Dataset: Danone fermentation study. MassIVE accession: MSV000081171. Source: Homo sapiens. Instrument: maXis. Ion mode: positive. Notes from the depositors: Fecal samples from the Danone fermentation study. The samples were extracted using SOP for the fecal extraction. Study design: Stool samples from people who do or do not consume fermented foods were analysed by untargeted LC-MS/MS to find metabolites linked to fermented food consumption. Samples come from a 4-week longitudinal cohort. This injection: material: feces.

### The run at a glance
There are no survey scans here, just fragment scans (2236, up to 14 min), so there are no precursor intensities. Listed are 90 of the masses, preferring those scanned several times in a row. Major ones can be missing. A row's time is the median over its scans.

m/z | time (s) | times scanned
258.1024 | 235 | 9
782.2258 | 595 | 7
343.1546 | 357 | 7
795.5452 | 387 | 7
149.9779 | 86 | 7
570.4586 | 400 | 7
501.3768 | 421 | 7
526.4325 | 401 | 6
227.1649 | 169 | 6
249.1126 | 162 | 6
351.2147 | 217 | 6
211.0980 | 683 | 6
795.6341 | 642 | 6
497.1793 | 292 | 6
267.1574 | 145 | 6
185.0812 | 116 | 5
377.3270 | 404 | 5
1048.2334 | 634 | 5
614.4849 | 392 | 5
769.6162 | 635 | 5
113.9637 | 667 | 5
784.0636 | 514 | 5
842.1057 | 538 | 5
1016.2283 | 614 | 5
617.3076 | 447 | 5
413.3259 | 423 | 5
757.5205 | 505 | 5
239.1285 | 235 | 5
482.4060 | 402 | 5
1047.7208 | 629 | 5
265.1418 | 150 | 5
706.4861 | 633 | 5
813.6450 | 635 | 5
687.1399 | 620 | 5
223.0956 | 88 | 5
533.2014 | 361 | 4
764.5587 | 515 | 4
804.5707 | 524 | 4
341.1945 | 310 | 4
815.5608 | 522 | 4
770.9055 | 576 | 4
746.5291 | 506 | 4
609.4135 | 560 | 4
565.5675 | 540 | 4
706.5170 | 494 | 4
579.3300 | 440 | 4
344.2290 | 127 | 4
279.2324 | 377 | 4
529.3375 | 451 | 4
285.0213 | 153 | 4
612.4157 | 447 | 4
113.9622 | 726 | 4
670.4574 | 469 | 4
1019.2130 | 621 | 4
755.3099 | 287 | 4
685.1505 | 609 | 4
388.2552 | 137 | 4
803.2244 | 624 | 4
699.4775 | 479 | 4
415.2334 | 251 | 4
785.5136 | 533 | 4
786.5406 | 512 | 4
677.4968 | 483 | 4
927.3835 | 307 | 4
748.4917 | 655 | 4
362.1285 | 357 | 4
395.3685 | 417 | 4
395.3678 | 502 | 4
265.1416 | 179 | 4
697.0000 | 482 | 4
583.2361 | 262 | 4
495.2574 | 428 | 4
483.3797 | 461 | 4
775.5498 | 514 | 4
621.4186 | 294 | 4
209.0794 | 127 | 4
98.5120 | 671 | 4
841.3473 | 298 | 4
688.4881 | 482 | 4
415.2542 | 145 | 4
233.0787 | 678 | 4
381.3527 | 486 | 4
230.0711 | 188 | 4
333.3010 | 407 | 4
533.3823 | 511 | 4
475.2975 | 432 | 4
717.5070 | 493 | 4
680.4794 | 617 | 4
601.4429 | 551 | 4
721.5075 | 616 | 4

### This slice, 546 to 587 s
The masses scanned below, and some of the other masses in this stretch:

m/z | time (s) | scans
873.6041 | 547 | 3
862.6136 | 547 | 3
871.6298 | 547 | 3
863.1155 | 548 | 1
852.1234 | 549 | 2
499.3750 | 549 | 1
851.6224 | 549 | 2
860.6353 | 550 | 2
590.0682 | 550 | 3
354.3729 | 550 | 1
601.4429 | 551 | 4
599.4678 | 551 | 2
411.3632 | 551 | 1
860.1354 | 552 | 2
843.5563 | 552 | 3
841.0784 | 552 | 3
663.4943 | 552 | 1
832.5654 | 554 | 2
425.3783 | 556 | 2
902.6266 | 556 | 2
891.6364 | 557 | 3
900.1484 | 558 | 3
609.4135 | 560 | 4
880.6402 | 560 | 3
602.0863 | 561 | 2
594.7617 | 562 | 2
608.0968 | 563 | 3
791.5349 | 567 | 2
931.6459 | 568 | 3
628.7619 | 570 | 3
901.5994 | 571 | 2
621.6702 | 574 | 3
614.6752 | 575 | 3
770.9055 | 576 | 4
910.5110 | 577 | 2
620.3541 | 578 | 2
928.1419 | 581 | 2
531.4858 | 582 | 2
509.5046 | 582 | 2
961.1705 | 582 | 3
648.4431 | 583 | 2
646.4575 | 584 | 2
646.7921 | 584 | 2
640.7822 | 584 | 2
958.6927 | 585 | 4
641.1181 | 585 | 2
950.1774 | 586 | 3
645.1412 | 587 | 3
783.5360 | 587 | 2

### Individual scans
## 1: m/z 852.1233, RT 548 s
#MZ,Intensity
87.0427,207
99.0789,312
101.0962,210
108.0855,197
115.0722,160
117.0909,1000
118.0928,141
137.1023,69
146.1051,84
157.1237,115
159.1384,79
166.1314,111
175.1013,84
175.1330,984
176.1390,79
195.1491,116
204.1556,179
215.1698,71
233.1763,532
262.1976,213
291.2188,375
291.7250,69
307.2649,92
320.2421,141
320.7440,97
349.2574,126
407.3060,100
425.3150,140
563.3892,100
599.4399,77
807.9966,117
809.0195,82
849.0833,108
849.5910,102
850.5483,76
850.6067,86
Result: Low-mass fragments fit 159.1384 C9H19O2+, 101.0962 C6H13O+.

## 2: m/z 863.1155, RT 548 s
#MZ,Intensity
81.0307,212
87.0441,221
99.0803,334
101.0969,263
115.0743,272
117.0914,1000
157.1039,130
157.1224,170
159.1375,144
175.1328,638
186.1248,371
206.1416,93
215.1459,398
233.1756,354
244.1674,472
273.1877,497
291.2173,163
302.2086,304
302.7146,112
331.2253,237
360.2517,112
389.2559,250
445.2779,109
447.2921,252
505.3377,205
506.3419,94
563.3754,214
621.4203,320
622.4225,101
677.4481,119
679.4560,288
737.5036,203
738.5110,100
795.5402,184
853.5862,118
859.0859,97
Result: Low-mass fragments fit 157.1224 C9H17O2+, 117.0914 C6H13O2+, 87.0441 C4H7O2+.

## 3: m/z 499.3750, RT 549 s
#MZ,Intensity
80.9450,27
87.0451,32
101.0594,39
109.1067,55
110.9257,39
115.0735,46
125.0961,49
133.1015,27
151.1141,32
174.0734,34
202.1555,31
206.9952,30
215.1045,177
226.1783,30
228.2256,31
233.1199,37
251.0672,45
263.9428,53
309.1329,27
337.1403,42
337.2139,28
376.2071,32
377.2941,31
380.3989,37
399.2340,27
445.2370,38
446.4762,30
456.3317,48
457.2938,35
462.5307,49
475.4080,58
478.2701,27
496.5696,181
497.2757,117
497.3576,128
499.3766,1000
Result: Tentative composition C30H52NaO4+. This scan alone may not settle the call.

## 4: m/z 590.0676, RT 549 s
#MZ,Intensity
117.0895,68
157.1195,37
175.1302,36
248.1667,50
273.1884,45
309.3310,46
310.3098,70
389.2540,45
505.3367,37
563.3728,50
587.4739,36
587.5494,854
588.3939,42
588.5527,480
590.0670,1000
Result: Reads as inorganic or metal-containing ion.

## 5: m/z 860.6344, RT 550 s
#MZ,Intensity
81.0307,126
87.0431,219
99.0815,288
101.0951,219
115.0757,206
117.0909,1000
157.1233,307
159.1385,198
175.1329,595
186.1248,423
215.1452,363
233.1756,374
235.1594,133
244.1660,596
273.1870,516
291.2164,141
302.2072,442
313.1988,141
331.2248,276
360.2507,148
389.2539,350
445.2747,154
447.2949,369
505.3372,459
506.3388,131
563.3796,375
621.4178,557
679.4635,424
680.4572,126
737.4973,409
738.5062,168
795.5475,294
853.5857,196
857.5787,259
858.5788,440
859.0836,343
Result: Low-mass fragments fit 159.1385 C9H19O2+, 117.0909 C6H13O2+, 115.0757 C6H11O2+, 87.0431 C4H7O2+.

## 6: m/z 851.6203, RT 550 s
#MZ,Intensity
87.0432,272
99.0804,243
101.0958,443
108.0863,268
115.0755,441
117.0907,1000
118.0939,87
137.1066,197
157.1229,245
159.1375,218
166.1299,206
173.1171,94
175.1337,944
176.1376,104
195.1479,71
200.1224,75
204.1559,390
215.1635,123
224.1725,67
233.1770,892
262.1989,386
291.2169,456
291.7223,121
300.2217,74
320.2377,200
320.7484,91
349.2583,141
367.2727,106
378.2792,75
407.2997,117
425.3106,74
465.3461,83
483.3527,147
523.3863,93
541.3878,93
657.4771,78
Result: Low-mass fragments fit 157.1229 C9H17O2+, 137.1066 C8H13N2+, 115.0755 C6H11O2+, 99.0804 C6H11O+, 87.0432 C4H7O2+.

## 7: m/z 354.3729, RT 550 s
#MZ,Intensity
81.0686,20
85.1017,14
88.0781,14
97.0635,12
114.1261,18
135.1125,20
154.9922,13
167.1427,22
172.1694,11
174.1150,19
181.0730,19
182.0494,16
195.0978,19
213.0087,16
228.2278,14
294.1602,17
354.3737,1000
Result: Tentative composition C23H48NO+. This scan alone may not settle the call.

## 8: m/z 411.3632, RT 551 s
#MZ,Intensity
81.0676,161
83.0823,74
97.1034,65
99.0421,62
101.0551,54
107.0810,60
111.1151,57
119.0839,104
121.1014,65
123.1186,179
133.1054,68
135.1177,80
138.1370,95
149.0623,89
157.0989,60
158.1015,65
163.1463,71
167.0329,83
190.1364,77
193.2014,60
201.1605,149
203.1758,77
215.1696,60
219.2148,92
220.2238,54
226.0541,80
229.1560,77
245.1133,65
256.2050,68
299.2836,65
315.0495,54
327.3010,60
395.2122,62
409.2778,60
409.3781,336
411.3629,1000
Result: Composition C29H47O+; not identified further. This scan alone may not settle the call.

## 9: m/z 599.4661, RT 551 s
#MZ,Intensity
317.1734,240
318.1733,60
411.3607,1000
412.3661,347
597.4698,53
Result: Tentative composition C38H63O5+. This scan alone may not settle the call.
Peak formulas, by exact mass: 317.1734 = C19H25O4+ | 411.3607 = C29H47O+

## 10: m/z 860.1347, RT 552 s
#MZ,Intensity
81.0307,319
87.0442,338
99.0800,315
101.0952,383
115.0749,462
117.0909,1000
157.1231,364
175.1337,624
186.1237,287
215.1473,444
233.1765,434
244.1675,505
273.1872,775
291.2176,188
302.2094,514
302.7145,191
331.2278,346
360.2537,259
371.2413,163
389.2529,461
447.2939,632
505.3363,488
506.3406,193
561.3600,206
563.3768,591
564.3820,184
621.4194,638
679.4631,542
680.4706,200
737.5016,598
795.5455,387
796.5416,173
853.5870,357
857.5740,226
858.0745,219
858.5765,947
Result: Low-mass fragments fit 87.0442 C4H7O2+.

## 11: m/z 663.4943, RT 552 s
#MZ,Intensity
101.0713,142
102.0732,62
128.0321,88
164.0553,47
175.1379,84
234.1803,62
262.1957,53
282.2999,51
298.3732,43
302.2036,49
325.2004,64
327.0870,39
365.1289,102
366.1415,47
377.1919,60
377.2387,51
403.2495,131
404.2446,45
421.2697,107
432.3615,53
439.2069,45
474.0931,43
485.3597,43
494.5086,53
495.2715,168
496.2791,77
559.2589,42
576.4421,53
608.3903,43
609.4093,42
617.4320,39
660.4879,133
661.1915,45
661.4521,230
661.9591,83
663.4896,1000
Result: Tentative composition C36H68N2NaO7+. This scan alone may not settle the call.

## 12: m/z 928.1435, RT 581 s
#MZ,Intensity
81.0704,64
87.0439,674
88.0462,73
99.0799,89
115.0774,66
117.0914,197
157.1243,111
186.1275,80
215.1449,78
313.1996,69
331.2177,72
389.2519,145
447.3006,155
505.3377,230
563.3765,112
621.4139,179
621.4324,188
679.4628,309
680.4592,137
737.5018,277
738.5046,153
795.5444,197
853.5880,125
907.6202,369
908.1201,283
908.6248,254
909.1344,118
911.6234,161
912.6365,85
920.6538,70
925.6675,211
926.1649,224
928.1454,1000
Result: Low-mass fragments fit 117.0914 C6H13O2+, 87.0439 C4H7O2+, 81.0704 C6H9+.

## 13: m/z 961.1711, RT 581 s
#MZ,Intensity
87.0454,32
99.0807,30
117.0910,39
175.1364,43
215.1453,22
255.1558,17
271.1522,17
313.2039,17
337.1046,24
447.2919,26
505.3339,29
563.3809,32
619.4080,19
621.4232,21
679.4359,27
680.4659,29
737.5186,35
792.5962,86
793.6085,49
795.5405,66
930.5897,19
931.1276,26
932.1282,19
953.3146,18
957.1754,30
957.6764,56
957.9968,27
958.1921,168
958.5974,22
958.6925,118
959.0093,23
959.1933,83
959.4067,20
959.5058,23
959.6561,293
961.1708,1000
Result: Low-mass fragments fit 117.0910 C6H13O2+, 99.0807 C6H11O+.

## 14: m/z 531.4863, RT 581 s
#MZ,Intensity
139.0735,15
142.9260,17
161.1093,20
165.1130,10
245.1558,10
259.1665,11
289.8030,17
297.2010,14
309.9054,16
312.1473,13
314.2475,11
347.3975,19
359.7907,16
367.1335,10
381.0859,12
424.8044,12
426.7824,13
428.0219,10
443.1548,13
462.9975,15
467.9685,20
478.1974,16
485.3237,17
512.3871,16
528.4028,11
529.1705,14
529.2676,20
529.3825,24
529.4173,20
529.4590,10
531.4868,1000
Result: Tentative composition C32H64N2NaO2+. Another ion of the same compound would help confirm this.

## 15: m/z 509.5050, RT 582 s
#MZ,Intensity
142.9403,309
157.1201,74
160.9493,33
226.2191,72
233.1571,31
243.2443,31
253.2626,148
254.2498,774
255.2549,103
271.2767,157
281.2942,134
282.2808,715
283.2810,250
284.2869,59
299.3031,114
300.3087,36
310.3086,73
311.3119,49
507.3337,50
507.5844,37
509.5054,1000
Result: Composition C32H65N2O2+; not identified further. This scan alone may not settle the call.

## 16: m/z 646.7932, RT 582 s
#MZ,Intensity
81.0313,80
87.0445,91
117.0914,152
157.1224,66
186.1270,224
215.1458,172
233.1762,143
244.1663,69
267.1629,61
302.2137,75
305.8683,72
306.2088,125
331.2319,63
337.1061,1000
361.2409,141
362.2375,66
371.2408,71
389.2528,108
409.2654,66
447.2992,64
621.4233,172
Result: Low-mass fragments fit 157.1224 C9H17O2+, 117.0914 C6H13O2+, 87.0445 C4H7O2+.

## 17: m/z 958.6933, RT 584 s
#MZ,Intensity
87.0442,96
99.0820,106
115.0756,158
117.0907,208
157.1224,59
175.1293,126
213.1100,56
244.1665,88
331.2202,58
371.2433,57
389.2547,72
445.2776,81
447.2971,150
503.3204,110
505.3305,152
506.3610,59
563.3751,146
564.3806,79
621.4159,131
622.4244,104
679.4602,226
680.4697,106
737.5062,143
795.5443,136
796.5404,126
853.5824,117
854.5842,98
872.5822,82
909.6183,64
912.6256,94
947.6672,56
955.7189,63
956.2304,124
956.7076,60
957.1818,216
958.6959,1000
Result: Low-mass fragments fit 157.1224 C9H17O2+, 115.0756 C6H11O2+, 87.0442 C4H7O2+.

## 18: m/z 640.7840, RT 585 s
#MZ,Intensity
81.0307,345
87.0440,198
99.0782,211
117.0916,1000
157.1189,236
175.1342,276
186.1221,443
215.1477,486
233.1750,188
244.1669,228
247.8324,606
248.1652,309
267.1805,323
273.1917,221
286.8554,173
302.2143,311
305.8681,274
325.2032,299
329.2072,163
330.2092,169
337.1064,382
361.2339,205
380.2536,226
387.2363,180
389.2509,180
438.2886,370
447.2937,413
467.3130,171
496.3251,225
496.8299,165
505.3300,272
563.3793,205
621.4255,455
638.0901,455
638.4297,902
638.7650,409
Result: Low-mass fragments fit 117.0916 C6H13O2+, 87.0440 C4H7O2+.

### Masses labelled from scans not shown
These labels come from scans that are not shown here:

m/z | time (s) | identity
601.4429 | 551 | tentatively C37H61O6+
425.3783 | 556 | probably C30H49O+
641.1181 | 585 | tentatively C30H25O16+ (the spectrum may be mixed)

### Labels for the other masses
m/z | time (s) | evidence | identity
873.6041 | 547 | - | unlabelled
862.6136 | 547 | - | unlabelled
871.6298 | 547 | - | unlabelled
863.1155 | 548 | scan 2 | unlabelled
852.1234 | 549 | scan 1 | unlabelled
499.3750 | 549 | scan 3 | tentatively C30H52NaO4+
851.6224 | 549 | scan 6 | unlabelled
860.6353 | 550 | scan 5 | unlabelled
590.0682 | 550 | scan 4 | probably an inorganic or metal-containing ion
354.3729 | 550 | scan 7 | tentatively C23H48NO+
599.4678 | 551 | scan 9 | tentatively C38H63O5+
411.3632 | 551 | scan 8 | probably C29H47O+
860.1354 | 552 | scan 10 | unlabelled
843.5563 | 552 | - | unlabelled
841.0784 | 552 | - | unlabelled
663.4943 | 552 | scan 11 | tentatively C36H68N2NaO7+
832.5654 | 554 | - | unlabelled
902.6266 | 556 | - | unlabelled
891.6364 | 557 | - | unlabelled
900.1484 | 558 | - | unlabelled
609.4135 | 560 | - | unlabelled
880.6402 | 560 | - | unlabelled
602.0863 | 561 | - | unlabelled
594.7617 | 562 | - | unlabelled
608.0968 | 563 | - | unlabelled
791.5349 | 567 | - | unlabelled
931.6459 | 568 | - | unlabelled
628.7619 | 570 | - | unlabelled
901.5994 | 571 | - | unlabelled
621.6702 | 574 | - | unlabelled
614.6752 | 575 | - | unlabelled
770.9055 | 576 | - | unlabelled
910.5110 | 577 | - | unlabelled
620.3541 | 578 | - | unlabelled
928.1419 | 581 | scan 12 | unlabelled
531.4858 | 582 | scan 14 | tentatively C32H64N2NaO2+
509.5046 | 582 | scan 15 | probably C32H65N2O2+
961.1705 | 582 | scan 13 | unlabelled
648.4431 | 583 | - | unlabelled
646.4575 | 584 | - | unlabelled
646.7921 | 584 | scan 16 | unlabelled
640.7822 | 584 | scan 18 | unlabelled
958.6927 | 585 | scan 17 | unlabelled
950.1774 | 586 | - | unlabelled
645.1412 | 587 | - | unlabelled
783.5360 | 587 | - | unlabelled